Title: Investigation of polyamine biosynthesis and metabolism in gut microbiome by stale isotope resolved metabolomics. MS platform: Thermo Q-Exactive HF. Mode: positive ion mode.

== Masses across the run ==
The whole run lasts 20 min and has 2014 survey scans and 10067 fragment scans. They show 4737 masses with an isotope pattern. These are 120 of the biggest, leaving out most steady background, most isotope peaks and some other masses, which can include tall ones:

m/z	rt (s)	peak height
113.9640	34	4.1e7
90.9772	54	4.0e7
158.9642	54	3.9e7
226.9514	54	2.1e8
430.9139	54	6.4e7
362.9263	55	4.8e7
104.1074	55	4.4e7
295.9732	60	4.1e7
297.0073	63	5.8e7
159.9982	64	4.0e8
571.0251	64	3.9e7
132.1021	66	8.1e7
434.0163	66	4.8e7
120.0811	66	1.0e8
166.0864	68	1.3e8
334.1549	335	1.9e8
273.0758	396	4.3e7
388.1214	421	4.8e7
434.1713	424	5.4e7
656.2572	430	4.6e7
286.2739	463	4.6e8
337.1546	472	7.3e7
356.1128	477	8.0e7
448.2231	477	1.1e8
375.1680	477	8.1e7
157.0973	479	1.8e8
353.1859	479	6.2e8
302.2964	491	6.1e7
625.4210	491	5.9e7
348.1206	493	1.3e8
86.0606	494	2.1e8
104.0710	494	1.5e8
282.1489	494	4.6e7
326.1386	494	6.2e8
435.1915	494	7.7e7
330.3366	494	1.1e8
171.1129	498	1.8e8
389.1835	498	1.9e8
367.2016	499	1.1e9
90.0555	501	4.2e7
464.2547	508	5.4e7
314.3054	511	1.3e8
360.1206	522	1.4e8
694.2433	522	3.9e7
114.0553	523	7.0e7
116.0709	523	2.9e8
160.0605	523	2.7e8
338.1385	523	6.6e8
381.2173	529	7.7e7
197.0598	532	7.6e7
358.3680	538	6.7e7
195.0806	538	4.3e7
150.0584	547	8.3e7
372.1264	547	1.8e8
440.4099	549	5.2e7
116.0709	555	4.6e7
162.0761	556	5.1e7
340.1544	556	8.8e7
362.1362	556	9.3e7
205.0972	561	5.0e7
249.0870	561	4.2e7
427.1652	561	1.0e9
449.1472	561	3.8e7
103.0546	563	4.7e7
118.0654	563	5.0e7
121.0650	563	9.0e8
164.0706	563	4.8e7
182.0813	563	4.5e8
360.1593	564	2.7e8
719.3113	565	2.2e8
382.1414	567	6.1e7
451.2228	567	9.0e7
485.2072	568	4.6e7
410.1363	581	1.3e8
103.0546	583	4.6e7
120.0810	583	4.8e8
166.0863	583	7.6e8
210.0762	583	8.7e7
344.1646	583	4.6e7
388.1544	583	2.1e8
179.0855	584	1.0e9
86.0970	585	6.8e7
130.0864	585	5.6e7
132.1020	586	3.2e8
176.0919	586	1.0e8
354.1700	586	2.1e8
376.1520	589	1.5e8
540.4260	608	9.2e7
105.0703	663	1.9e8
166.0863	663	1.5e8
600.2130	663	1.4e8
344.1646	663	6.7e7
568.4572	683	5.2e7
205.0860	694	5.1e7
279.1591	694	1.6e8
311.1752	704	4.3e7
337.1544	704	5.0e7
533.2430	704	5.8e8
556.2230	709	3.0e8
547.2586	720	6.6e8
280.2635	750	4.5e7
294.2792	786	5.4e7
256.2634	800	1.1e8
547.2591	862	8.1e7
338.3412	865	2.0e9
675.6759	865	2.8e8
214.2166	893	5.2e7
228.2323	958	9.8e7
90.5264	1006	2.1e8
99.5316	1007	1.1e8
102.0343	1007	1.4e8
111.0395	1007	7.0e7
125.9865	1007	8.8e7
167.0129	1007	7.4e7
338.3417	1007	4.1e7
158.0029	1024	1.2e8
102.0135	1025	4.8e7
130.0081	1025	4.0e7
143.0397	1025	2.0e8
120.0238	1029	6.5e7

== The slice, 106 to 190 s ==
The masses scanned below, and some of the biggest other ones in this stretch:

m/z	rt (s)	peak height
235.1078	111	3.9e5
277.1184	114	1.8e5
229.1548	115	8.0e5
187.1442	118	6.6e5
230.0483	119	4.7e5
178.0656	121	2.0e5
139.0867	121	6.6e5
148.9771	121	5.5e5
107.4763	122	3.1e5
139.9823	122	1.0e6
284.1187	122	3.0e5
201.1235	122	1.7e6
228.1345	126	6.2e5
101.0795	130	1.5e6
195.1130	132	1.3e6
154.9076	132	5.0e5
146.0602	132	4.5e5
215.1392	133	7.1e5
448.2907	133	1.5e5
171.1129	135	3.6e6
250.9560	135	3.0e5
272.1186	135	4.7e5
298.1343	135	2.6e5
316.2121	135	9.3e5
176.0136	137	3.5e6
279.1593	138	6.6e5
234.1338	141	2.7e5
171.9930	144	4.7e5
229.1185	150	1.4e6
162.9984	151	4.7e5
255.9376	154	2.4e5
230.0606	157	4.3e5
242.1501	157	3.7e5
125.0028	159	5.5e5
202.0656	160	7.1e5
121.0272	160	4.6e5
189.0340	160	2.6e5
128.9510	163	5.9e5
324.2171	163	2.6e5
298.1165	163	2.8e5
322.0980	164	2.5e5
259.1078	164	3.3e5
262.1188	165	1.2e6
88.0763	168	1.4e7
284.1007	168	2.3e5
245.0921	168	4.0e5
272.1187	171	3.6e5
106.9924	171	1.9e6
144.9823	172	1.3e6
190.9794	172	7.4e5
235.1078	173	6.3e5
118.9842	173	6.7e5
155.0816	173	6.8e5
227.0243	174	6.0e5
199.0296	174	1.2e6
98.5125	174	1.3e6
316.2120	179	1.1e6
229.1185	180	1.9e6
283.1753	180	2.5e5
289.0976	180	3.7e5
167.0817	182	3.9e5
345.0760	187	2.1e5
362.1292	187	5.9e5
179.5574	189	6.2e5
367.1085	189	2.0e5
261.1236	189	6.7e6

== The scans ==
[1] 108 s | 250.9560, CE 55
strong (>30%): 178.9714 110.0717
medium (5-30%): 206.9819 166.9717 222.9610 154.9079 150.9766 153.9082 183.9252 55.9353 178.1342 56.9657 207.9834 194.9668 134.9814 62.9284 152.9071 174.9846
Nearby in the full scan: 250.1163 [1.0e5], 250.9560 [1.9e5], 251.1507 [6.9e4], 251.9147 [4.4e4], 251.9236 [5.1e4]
Reads as inorganic or metal-containing ion. (p = 0.80)

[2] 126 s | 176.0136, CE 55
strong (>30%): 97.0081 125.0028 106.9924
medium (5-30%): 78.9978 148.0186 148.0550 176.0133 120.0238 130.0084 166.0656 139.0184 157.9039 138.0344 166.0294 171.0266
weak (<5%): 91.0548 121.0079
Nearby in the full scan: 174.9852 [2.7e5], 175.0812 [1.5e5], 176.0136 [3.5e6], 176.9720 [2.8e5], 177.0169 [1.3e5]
Losses from the precursor: CO to 148.0186, CH2O2 to 130.0084. No formula scored well. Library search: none.

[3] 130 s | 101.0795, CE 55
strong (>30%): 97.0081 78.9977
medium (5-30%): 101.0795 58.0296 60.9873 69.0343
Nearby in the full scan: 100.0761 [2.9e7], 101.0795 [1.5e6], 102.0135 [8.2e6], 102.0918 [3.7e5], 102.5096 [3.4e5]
No formula scored well. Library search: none.

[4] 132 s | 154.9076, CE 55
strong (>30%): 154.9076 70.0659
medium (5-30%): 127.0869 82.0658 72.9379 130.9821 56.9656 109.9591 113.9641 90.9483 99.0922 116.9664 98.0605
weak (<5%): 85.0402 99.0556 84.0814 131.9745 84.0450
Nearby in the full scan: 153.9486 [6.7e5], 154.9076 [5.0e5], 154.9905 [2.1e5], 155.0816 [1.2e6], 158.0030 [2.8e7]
No formula scored well. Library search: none. The spectrum may be mixed.

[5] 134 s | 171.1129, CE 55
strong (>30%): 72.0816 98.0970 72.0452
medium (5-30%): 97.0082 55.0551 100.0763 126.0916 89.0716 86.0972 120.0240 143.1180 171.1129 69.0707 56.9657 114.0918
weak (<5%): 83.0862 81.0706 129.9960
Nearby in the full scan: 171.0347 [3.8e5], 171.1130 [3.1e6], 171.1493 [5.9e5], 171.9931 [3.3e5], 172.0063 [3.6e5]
The ion is C8H15N2O2+. (p = 1.00).
Peak formulas, by exact mass:
55.0551 = C4H7+
69.0707 = C5H9+
72.0452 = C3H6NO+
72.0816 = C4H10N+
81.0706 = C6H9+
83.0862 = C6H11+
86.0972 = C5H12N+
89.0716 = C3H9N2O+
98.0970 = C6H12N+
100.0763 = C5H10NO+
114.0918 = C6H12NO+
126.0916 = C7H12NO+
143.1180 = C7H15N2O+
171.1129 = C8H15N2O2+ (precursor)

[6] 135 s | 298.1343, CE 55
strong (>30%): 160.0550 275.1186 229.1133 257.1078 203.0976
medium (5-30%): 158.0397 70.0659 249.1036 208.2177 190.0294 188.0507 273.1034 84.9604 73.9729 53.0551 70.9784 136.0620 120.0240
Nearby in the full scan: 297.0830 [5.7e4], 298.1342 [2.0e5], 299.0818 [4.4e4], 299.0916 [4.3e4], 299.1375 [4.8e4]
Fragments with one fitting formula: 136.0620 C5H6N5+, 70.0659 C4H8N+. Often a marker: 70.0659 (proline immonium); isomers are possible. No formula scored well. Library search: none.

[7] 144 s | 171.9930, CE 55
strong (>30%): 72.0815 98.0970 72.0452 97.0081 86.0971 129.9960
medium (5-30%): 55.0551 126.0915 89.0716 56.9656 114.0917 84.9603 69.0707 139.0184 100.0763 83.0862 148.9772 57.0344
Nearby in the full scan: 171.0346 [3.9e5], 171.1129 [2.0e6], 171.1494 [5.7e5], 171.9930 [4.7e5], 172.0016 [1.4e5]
No formula scored well. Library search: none. The spectrum may be mixed.

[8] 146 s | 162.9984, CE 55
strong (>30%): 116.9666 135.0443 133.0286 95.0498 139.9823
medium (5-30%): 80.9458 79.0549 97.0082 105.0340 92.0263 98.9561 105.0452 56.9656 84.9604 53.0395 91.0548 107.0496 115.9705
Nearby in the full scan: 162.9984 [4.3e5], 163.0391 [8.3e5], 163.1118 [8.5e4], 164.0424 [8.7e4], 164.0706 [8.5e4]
No formula scored well. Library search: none. The spectrum may be mixed.

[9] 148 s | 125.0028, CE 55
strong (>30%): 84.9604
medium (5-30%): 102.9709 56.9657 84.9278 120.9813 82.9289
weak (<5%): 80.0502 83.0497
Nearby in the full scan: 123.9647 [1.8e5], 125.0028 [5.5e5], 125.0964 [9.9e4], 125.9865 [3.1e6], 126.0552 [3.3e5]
Reads as inorganic or metal-containing ion. (p = 0.80)

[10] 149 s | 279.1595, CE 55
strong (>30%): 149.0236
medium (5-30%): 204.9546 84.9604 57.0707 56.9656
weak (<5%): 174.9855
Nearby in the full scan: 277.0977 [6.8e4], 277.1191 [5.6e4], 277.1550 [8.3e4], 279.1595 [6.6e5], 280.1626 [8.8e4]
Tentatively Dibutyl phthalate, CCCCOC(=O)c1ccccc1C(=O)OCCCC or a related isomer (C16H22O4, [M+H]+). (p = 0.60). Class: Benzene and substituted derivatives.
Chance of each structure for C16H22O4 [M+H]+:
Dibutyl phthalate, CCCCOC(=O)c1ccccc1C(=O)OCCCC 39%
O=C1CCC2(CC1)OOC1(O2)C2CC3CC(C2)CC1C3 22%
Diisobutyl phthalate, CC(C)COC(=O)c1ccccc1C(=O)OCC(C)C 10%
Octyl hydrogen phthalate, CCCCCCCCOC(=O)c1ccccc1C(=O)O 5%
something else 24%
Peak formulas, by exact mass:
57.0707 = C4H9+
149.0236 = C8H5O3+

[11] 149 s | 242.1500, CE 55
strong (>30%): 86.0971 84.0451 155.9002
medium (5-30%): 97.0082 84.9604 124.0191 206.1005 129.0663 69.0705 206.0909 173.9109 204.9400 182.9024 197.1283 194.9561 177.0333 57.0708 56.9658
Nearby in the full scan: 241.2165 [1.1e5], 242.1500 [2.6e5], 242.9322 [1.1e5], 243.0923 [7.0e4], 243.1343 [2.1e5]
Tentative composition C11H20N3O3+. (p = 0.61).
Peak formulas, by exact mass:
57.0708 = C4H9+
69.0705 = C5H9+
84.0451 = C4H6NO+
86.0971 = C5H12N+
129.0663 = C5H9N2O2+

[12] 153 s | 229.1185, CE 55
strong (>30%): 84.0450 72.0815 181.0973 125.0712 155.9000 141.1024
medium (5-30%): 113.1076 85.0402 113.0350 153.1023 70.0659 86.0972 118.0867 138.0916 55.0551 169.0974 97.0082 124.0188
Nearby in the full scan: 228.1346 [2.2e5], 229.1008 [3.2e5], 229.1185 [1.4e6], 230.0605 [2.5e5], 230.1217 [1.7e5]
Likely formula C10H16N2O4 ([M+H]+, ion C10H17N2O4+). (p = 0.97). Class: Carboxylic acids and derivatives.
Peak formulas, by exact mass:
55.0551 = C4H7+
70.0659 = C4H8N+
72.0815 = C4H10N+
84.0450 = C4H6NO+
85.0402 = C3H5N2O+
86.0972 = C5H12N+
113.0350 = C4H5N2O2+
113.1076 = C6H13N2+
118.0867 = C5H12NO2+
125.0712 = C6H9N2O+
138.0916 = C8H12NO+
141.1024 = C7H13N2O+
153.1023 = C8H13N2O+
169.0974 = C8H13N2O2+
181.0973 = C9H13N2O2+

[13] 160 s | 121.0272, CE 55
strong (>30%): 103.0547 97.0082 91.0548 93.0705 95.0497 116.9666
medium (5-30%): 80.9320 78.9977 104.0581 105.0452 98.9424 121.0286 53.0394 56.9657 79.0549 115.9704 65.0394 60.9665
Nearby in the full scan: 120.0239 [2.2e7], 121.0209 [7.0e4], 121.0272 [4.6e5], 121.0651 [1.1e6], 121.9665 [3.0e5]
Fragments with one fitting formula: 65.0394 C5H5+. No formula scored well. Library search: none. The spectrum may be mixed.

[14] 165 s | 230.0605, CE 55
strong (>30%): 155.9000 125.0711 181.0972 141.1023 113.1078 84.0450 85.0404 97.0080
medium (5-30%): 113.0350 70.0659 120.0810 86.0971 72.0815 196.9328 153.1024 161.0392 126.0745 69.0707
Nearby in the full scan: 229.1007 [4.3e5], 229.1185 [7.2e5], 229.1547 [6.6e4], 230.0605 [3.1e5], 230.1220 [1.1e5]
Fragments with one fitting formula: 125.0711 C6H9N2O+, 113.0350 C4H5N2O2+, 85.0404 C3H5N2O+, 84.0450 C4H6NO+, 72.0815 C4H10N+, 70.0659 C4H8N+, 69.0707 C5H9+. Often a marker: 84.0450 (glutamate or glutamine fragment), 70.0659 (proline immonium); isomers are possible. No formula scored well. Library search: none.

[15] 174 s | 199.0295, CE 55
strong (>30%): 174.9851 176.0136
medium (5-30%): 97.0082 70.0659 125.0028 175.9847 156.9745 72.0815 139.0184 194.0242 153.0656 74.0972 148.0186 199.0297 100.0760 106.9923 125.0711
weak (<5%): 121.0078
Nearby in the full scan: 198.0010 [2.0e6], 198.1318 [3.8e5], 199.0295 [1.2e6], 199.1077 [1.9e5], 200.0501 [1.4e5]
No formula scored well. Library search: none.

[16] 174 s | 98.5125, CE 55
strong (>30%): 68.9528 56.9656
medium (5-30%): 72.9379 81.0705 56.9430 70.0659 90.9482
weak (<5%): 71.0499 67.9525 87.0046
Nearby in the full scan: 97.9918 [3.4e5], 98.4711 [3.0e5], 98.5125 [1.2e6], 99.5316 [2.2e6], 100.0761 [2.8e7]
No formula scored well. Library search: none. The spectrum may be mixed.

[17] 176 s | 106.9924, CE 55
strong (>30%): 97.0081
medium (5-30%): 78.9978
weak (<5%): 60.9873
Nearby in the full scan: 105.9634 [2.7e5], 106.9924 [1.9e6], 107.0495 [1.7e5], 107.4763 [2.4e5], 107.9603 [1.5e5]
Likely aluminium adduct ion: AlCH4O4+. (p = 0.80)

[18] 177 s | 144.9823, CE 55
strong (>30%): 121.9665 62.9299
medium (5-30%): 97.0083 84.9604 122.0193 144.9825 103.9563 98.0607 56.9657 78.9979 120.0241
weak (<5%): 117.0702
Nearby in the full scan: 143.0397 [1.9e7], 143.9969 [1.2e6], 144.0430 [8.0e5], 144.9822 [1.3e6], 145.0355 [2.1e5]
Reads as inorganic or metal-containing ion. (p = 0.80)

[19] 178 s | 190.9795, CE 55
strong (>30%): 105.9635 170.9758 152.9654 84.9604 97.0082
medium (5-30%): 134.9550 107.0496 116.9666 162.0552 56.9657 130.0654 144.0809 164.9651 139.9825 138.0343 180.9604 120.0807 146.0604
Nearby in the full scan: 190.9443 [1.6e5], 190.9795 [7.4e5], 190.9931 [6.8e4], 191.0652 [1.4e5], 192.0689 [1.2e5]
Reads as inorganic or metal-containing ion. (p = 0.80)

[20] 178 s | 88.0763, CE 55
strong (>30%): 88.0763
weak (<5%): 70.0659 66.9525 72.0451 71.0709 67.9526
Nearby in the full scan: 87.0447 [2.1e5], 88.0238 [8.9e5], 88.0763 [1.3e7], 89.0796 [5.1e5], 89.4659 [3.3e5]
Likely formula C4H9NO ([M+H]+, ion C4H10NO+). (p = 0.83).
Chance of each structure for C4H9NO [M+H]+:
Dimethylacetamide, CC(=O)N(C)C 11%
Isobutyramide, CC(C)C(N)=O 7%
Butyramide, CCCC(N)=O 6%
2-(1-Aziridinyl)ethanol, OCCN1CC1 5%
3-iminobutan-1-ol, CC(=N)CCO 4%
something else 67%
Peak formulas, by exact mass:
70.0659 = C4H8N+
72.0451 = C3H6NO+
88.0763 = C4H10NO+ (precursor)

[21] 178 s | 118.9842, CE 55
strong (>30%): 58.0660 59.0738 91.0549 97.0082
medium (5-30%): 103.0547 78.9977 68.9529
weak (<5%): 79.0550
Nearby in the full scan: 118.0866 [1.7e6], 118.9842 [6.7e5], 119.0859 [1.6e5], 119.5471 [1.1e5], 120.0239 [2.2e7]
No formula scored well. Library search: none.

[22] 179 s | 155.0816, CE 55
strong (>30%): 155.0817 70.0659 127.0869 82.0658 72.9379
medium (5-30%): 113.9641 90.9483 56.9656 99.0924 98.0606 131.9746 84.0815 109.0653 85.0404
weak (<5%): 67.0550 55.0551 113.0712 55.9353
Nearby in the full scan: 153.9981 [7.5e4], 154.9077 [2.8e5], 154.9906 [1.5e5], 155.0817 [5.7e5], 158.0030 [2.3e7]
Tentatively Cyclo-prolylglycine, O=C1NCC(=O)N2CCCC12 or a related isomer (C7H10N2O2, [M+H]+). (p = 0.69).
Peak formulas, by exact mass:
55.0551 = C4H7+
67.0550 = C5H7+
70.0659 = C4H8N+
82.0658 = C5H8N+
84.0815 = C5H10N+
85.0404 = C3H5N2O+
98.0606 = C5H8NO+
99.0924 = C5H11N2+
113.0712 = C5H9N2O+
127.0869 = C6H11N2O+
155.0817 = C7H11N2O2+ (precursor)

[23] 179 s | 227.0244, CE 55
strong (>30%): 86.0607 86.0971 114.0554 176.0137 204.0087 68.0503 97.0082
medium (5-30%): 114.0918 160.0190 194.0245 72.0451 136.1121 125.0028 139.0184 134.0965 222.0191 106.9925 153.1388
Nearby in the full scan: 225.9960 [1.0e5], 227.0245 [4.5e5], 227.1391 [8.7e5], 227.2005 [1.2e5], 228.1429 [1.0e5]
Fragments with one fitting formula: 72.0451 C3H6NO+, 68.0503 C4H6N+. No formula scored well. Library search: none. The spectrum may be mixed.

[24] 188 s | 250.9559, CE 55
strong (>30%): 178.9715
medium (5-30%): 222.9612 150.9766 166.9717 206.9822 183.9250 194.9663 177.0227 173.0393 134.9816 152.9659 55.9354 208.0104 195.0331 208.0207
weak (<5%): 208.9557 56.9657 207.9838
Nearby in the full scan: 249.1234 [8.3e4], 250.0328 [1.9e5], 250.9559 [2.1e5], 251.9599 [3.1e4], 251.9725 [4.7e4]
Reads as inorganic or metal-containing ion. (p = 0.80)

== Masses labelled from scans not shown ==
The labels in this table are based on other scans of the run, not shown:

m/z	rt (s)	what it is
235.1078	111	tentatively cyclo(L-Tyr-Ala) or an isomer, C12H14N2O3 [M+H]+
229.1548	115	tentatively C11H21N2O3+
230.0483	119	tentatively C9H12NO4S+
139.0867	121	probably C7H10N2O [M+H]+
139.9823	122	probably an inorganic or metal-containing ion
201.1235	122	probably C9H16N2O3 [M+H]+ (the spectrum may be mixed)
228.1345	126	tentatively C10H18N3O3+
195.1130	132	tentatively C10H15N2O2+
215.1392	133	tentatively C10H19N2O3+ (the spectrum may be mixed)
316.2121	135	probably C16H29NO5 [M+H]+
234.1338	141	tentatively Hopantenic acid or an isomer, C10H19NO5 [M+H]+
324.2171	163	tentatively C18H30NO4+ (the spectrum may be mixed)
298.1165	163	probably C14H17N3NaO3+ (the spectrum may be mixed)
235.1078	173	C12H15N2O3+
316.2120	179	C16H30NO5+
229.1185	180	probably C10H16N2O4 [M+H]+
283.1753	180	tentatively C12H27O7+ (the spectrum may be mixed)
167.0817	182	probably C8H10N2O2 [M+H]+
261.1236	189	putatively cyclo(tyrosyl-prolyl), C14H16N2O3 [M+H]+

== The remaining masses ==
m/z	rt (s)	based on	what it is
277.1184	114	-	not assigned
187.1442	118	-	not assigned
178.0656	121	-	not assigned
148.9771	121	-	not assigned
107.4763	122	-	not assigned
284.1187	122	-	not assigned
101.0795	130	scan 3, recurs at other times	not assigned (perhaps background, or a peak's tail)
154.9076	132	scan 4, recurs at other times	not assigned (perhaps background, or a peak's tail)
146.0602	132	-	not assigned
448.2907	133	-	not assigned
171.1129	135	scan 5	C8H15N2O2+
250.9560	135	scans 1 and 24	probably an inorganic or metal-containing ion
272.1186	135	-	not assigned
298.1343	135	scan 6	not assigned
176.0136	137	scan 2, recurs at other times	not assigned (perhaps background, or a peak's tail)
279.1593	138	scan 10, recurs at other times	tentatively Dibutyl phthalate or an isomer, C16H22O4 [M+H]+, usually a lab contaminant (perhaps background, or a peak's tail)
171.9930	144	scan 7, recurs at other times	not assigned (perhaps background, or a peak's tail)
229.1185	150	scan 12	probably C10H16N2O4 [M+H]+
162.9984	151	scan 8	not assigned
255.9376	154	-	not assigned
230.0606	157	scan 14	not assigned
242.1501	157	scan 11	tentatively C11H20N3O3+
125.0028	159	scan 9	probably an inorganic or metal-containing ion
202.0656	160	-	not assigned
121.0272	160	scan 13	not assigned
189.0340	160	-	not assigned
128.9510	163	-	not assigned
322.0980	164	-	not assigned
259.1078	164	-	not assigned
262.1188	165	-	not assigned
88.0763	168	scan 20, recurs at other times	probably C4H9NO [M+H]+ (perhaps background, or a peak's tail)
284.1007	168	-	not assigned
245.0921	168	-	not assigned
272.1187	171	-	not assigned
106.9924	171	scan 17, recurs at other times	probably an aluminium adduct ion (perhaps background, or a peak's tail)
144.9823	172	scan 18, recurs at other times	probably an inorganic or metal-containing ion (perhaps background, or a peak's tail)
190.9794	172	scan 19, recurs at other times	probably an inorganic or metal-containing ion (perhaps background, or a peak's tail)
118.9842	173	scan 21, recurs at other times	not assigned (perhaps background, or a peak's tail)
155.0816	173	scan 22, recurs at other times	tentatively Cyclo-prolylglycine or an isomer, C7H10N2O2 [M+H]+ (perhaps background, or a peak's tail)
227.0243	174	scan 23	not assigned
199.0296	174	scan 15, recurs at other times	not assigned (perhaps background, or a peak's tail)
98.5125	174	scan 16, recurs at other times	not assigned (perhaps background, or a peak's tail)
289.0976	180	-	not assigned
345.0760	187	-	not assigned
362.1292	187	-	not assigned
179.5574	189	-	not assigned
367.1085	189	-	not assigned